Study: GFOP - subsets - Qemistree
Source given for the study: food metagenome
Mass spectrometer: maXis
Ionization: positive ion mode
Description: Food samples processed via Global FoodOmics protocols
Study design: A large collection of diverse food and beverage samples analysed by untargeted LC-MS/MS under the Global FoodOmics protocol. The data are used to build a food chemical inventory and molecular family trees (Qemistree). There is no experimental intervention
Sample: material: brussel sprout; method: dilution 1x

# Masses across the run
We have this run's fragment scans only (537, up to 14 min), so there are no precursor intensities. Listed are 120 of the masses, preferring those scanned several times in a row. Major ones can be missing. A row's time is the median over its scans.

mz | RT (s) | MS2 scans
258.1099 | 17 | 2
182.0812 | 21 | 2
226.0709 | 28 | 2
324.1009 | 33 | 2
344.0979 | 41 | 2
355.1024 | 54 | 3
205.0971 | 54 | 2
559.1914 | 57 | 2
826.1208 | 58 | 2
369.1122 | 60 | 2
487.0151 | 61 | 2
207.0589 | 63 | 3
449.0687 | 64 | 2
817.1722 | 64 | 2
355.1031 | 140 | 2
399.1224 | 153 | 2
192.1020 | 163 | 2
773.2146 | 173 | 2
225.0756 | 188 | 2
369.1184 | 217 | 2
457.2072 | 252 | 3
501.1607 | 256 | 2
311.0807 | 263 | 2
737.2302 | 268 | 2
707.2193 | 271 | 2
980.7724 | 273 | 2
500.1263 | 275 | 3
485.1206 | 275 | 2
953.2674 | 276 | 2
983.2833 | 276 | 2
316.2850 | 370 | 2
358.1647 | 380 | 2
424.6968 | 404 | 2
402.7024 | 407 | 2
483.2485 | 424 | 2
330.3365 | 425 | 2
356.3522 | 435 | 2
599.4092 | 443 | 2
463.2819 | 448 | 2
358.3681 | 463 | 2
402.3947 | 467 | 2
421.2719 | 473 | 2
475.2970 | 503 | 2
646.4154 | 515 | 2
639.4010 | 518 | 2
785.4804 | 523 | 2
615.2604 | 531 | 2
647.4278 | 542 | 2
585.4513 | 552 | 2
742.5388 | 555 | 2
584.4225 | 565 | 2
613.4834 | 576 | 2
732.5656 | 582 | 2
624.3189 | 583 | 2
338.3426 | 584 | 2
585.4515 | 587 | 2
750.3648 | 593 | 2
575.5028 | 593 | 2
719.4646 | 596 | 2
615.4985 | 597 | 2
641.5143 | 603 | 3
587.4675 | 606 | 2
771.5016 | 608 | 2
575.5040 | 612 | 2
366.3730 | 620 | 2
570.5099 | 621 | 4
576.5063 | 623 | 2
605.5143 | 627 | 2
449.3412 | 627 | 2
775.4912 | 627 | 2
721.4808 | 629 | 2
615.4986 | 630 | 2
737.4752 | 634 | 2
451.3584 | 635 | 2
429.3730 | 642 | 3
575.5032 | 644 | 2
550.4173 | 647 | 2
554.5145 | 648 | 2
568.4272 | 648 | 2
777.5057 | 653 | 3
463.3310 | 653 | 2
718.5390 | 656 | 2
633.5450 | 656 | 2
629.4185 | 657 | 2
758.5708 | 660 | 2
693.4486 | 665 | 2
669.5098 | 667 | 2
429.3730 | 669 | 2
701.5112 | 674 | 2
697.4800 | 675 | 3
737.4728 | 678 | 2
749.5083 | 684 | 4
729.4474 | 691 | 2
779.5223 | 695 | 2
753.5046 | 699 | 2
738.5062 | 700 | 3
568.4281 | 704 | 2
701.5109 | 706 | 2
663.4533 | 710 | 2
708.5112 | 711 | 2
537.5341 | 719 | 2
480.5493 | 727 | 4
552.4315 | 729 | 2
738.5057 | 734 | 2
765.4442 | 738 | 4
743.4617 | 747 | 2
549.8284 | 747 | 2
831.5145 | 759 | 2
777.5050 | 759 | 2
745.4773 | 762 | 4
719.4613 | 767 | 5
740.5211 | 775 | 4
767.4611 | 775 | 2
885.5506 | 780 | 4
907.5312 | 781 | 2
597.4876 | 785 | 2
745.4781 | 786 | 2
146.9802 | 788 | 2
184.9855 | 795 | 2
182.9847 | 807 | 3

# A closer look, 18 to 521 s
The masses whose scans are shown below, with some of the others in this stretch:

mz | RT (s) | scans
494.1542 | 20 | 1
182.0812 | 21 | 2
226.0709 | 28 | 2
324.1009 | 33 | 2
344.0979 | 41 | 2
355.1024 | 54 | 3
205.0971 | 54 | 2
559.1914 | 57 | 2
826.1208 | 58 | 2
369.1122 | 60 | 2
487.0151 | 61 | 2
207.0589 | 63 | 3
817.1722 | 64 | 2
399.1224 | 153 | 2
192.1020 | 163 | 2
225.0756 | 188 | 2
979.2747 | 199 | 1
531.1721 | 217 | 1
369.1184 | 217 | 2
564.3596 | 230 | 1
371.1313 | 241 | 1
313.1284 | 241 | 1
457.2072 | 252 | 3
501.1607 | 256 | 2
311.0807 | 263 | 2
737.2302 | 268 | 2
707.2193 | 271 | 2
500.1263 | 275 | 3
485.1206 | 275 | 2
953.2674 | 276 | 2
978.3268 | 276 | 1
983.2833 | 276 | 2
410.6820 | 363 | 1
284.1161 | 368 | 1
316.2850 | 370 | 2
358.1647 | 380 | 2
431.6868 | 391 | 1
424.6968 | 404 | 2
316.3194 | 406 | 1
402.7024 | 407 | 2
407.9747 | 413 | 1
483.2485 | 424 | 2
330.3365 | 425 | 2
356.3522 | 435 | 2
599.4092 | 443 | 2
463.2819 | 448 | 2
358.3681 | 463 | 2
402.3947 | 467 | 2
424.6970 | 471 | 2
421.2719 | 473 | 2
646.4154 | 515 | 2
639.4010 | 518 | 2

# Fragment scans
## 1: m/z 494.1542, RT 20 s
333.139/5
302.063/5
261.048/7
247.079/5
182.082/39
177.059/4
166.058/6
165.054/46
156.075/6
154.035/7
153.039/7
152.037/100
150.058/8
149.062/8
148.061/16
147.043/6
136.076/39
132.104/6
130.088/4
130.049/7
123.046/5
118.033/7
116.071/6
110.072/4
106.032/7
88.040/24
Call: Small ions: 130.049 C5H8NO3+, 116.071 C5H10NO2+, 88.040 C3H6NO2+. Formula: undetermined. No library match.

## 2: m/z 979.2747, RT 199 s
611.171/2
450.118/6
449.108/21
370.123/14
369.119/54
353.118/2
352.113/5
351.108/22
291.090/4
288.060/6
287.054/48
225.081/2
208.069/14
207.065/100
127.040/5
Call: [M+H]+ of C44H50O25; a weak lead is COc1cc(C=CC(=O)OC2C(OC3C(Oc4c(-c5ccc(O)cc5)oc5cc(OC6OC(CO)C(O)C(O)C6O)cc(O)c5c4=O)OC(CO)C(O)C3O)OC(CO)C(O)C2O)cc(OC)c1O or something close to it.
Fragment ions:
- 207.065 = C11H11O4+
- 287.054 = C15H11O6+
- 351.108 = C17H19O8+
- 369.119 = C17H21O9+
- 449.108 = C21H21O11+
Structure candidates for C44H50O25 [M+H]+, most likely first:
- COc1cc(C=CC(=O)OC2C(OC3C(Oc4c(-c5ccc(O)cc5)oc5cc(OC6OC(CO)C(O)C(O)C6O)cc(O)c5c4=O)OC(CO)C(O)C3O)OC(CO)C(O)C2O)cc(OC)c1O: 0.11
- COc1cc(C=CC(=O)OC2C(Oc3c(-c4ccc(O)cc4)oc4cc(OC5OC(CO)C(O)C(O)C5OC5OC(CO)C(O)C(O)C5O)cc(O)c4c3=O)OC(CO)C(O)C2O)cc(OC)c1O: 0.10
- COc1cc(C=CC(=O)OCC2OC(OC3C(Oc4c(-c5ccc(O)cc5)oc5cc(OC6OC(CO)C(O)C(O)C6O)cc(O)c5c4=O)OC(CO)C(O)C3O)C(O)C(O)C2O)cc(OC)c1O: 0.04
- not listed: 0.75

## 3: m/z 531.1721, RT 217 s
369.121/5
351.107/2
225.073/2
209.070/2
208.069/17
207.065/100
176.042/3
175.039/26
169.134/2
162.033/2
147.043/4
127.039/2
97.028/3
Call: [M+H-H2O]+ of Sibiricose A6 (C23H32O15); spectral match. COc1cc(C=CC(=O)OC2C(O)C(CO)OC2(CO)OC2OC(CO)C(O)C(O)C2O)cc(OC)c1O No standard was run, so an isomer is possible.
Fragment ions:
- 97.028 = C5H5O2+
- 127.039 = C6H7O3+
- 175.039 = C10H7O3+
- 207.065 = C11H11O4+

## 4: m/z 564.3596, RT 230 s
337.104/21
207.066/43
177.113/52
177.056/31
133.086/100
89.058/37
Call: [M+NH4]+ of C24H50O13, probably dodecaethylene glycol, OCCOCCOCCOCCOCCOCCOCCOCCOCCOCCOCCOCCO.
Fragment ions:
- 133.086 = C6H13O3+ (piece *CCOCCOCCO)
- 207.066 = C11H11O4+
Structure candidates for C24H50O13 [M+NH4]+, most likely first:
- dodecaethylene glycol, OCCOCCOCCOCCOCCOCCOCCOCCOCCOCCOCCOCCO: 0.79
- COC(COCCOCCOCCOCCOCCOCCOCCOCCOCCOCCO)OC: 0.13
- OCCOCCOCCOCCOCCOCCCCOCCOCCOCCOCCOCCOO: 0.05
- not listed: 0.03

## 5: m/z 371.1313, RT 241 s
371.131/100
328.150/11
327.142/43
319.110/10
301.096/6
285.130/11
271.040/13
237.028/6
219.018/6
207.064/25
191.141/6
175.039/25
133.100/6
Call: C15H24NaO9+; most likely C15H24O9 as [M+Na]+. No structure assigned.
Fragment ions:
- 175.039 = C10H7O3+
- 191.141 = C11H20NaO+
- 207.064 = C9H12NaO4+
- 285.130 = C12H22NaO6+
- 327.142 = C14H24NaO7+
- 371.131 = C15H24NaO9+ (precursor)
Structure candidates for C15H24O9 [M+Na]+, most likely first:
- CCC=CCCOC1OC(COC(=O)CC(=O)O)C(O)C(O)C1O: 0.41
- not listed: 0.59

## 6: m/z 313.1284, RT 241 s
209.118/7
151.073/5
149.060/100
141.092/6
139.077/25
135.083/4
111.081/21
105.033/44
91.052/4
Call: C15H21O7+; most likely C15H20O7 as [M+H]+. No structure assigned.
Fragment ions:
- 105.033 = C7H5O+
- 111.081 = C7H11O+
- 149.060 = C9H9O2+
- 209.118 = C12H17O3+
Structure candidates for C15H20O7 [M+H]+, most likely first:
- 2-[2-[2-(2-benzoyloxyethoxy)ethoxy]ethoxy]acetic acid, O=C(O)COCCOCCOCCOC(=O)c1ccccc1: 0.19
- not listed: 0.81

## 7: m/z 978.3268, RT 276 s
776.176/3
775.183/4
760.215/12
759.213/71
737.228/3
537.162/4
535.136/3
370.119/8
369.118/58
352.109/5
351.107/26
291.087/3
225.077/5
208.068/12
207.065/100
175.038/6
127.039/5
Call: C45H56NO23+; most likely C45H52O23 as [M+NH4]+. No structure assigned. This ion alone may not settle the call.
Fragment ions:
- 127.039 = C6H7O3+
- 175.038 = C10H7O3+
- 207.065 = C11H11O4+
- 351.107 = C17H19O8+
- 369.118 = C17H21O9+
- 759.213 = C36H39O18+

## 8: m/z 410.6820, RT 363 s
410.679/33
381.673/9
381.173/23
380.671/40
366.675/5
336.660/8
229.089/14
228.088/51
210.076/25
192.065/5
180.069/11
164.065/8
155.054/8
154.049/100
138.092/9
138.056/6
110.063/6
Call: Mass differences fit CH2O to 380.671. Small ions: 138.092 C8H12NO+, 138.056 C7H8NO2+. Formula: undetermined. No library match.

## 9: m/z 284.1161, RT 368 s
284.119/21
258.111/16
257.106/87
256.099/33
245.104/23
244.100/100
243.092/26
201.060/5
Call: C19H14N3+; most likely C19H13N3 as [M+H]+. No structure assigned.
Fragment ions:
- 243.092 = C17H11N2+
- 244.100 = C17H12N2+•
- 256.099 = C18H12N2+•
- 257.106 = C18H13N2+
- 284.119 = C19H14N3+ (precursor)

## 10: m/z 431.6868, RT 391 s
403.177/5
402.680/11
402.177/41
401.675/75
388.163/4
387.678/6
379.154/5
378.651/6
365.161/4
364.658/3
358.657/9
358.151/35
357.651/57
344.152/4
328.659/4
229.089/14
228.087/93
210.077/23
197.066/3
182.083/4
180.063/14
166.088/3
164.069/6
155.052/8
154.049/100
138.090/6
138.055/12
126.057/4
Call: Mass differences fit CH2O to 401.675. Small ions: 138.055 C7H8NO2+. Formula: undetermined. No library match.

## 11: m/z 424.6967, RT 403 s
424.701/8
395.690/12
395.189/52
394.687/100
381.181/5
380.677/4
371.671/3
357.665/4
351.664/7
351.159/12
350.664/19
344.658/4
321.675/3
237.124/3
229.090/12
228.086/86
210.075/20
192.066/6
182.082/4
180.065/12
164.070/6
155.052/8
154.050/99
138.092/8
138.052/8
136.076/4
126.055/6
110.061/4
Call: Mass differences fit CH2O to 394.687. Small ions: 138.092 C8H12NO+. Formula: undetermined. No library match.

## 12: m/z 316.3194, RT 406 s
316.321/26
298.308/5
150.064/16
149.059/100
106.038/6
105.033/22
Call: Ion formula C19H42NO2+; adduct and structure open.

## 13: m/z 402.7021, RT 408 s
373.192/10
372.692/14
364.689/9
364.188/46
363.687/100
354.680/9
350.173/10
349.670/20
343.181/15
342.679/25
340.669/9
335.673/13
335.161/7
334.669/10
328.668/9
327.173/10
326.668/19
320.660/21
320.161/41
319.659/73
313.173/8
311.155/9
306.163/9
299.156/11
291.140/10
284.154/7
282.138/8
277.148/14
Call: Likely inorganic or metal-containing ion.

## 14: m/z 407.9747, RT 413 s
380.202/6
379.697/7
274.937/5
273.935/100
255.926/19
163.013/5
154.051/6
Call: Likely inorganic or metal-containing ion.

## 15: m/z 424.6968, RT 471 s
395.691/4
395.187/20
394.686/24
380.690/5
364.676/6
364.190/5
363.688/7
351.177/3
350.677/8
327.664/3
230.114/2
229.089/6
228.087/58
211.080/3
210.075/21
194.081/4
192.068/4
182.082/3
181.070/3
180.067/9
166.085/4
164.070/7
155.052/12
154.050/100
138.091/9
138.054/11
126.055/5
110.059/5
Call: Mass differences fit CH2O to 394.686. Small ions: 126.055 C6H8NO2+. Formula: undetermined. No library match.

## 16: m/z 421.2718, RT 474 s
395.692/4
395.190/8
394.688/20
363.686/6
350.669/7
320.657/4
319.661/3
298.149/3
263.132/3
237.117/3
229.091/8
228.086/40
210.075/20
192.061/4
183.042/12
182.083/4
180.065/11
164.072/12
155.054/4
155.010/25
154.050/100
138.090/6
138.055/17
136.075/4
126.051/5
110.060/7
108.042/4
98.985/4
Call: Small ions: 154.050 C7H8NO3+, 138.055 C7H8NO2+, 110.060 C6H8NO+. Formula: undetermined. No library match.

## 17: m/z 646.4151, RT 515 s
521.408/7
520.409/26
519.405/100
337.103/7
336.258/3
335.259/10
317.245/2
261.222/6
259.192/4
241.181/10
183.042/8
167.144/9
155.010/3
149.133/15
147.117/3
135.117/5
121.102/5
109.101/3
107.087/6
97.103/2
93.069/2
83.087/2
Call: Small ions: 167.144 C11H19O+, 149.133 C11H17+. Formula: undetermined. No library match.

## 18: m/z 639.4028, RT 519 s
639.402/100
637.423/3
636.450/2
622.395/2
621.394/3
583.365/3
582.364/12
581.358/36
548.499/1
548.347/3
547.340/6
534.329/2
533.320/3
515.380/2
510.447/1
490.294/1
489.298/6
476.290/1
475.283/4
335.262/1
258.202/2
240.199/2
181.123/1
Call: Formula candidates: C37H55N2O7+ 0.14. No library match.

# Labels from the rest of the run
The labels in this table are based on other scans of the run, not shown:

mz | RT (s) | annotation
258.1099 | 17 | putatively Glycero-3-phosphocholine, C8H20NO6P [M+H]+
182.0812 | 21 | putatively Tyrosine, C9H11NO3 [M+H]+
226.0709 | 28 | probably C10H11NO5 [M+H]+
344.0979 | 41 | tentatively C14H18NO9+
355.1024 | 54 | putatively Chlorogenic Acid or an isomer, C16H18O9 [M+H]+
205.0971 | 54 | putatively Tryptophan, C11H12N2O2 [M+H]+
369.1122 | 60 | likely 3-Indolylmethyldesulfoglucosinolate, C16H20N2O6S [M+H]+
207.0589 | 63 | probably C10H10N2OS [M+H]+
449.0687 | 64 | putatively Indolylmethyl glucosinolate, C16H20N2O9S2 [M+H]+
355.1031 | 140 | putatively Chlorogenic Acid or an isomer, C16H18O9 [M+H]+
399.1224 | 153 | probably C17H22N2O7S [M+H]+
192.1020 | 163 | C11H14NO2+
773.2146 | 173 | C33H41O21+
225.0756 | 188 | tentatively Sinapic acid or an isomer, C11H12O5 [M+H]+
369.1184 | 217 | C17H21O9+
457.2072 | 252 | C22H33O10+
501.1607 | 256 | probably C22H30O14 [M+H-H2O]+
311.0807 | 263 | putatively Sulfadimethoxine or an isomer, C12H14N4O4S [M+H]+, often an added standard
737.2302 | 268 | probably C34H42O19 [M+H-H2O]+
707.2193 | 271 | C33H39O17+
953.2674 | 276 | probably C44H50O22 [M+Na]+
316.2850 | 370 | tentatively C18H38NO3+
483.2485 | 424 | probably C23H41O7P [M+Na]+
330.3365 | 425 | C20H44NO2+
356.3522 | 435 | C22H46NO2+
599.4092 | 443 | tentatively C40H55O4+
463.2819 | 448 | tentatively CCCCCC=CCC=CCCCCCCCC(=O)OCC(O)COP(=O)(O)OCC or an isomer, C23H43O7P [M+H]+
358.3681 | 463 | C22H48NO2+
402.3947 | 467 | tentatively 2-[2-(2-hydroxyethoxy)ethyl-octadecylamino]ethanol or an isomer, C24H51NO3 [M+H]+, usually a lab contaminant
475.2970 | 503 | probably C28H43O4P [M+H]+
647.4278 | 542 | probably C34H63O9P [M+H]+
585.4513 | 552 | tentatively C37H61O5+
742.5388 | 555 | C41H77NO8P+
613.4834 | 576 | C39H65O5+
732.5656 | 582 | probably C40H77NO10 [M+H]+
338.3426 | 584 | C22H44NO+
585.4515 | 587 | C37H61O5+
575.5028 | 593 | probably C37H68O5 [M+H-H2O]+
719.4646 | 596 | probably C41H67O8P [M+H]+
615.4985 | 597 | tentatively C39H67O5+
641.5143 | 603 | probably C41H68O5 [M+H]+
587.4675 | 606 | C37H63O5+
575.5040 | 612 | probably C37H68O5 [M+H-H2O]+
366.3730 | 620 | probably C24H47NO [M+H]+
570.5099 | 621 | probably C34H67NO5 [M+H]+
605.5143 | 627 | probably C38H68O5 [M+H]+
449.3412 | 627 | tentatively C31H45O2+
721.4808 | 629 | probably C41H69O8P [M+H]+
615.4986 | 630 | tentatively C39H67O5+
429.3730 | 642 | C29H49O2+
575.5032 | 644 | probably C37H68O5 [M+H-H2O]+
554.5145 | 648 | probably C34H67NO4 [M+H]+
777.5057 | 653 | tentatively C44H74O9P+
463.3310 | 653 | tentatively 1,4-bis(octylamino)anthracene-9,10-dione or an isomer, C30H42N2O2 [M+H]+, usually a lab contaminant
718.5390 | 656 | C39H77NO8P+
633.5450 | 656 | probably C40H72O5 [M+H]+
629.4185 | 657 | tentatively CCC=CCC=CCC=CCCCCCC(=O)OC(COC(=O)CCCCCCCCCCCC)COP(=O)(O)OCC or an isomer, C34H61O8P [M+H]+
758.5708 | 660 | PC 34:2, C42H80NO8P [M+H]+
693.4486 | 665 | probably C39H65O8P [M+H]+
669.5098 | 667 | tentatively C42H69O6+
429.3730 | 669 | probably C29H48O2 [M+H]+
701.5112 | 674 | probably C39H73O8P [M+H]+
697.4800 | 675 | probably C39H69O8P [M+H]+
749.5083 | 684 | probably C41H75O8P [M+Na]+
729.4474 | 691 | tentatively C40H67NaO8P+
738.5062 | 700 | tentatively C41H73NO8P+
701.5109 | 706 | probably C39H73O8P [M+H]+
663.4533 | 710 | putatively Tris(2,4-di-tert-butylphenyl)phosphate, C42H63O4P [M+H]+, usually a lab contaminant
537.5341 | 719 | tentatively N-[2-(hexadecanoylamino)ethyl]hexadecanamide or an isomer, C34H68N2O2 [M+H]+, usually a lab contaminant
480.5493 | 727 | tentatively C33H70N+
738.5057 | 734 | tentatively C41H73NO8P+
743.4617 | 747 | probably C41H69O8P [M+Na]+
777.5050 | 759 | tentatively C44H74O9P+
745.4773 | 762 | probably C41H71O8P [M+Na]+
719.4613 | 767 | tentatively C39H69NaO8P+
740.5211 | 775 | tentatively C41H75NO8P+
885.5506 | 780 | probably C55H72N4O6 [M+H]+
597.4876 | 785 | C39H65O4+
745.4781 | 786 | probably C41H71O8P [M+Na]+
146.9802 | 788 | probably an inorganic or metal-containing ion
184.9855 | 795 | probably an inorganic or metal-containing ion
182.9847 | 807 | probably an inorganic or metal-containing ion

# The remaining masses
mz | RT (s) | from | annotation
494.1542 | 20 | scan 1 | unlabelled
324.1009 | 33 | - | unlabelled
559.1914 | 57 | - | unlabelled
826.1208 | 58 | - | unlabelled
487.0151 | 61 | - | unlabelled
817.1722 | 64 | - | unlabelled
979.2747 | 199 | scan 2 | tentatively COc1cc(C=CC(=O)OC2C(OC3C(Oc4c(-c5ccc(O)cc5)oc5cc(OC6OC(CO)C(O)C(O)C6O)cc(O)c5c4=O)OC(CO)C(O)C3O)OC(CO)C(O)C2O)cc(OC)c1O or an isomer, C44H50O25 [M+H]+
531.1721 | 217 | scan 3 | putatively Sibiricose A6 or an isomer, C23H32O15 [M+H-H2O]+
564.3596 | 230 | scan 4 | likely dodecaethylene glycol, C24H50O13 [M+NH4]+, usually a lab contaminant
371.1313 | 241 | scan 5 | probably C15H24O9 [M+Na]+
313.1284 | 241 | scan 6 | probably C15H20O7 [M+H]+
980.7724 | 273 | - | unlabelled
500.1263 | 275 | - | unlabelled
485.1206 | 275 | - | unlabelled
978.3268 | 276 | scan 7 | probably C45H52O23 [M+NH4]+
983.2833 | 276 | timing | probably [M+Na]+ of the molecule that gives 978.3268 (C45H52O23)
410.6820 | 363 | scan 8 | unlabelled
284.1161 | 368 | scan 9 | probably C19H13N3 [M+H]+
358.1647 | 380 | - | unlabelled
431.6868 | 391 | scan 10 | unlabelled
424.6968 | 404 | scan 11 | unlabelled
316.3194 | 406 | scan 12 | probably C19H42NO2+
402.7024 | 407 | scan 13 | probably an inorganic or metal-containing ion
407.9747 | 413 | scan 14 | probably an inorganic or metal-containing ion
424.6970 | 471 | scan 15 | unlabelled
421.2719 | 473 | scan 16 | unlabelled
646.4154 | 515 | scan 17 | unlabelled
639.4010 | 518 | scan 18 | unlabelled
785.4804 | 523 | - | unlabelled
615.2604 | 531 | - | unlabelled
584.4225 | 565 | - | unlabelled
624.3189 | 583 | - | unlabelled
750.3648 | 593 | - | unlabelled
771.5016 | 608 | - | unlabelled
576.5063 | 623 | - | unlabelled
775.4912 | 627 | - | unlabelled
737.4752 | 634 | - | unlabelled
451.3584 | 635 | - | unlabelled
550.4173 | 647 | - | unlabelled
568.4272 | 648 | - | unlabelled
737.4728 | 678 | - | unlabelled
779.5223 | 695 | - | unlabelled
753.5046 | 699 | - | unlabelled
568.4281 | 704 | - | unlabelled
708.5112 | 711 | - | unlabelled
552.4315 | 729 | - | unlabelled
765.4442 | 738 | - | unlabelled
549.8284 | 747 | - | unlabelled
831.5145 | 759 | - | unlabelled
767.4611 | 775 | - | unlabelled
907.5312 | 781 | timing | probably [M+Na]+ of the molecule that gives 885.5506 (C55H72N4O6)

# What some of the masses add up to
- At 276 s, 2 masses probably come from one molecule, C45H52O23: 978.3268 [M+NH4]+ and 983.2833 [M+Na]+.
- At 780 s, 2 masses probably come from one molecule, C55H72N4O6: 885.5506 [M+H]+ and 907.5312 [M+Na]+.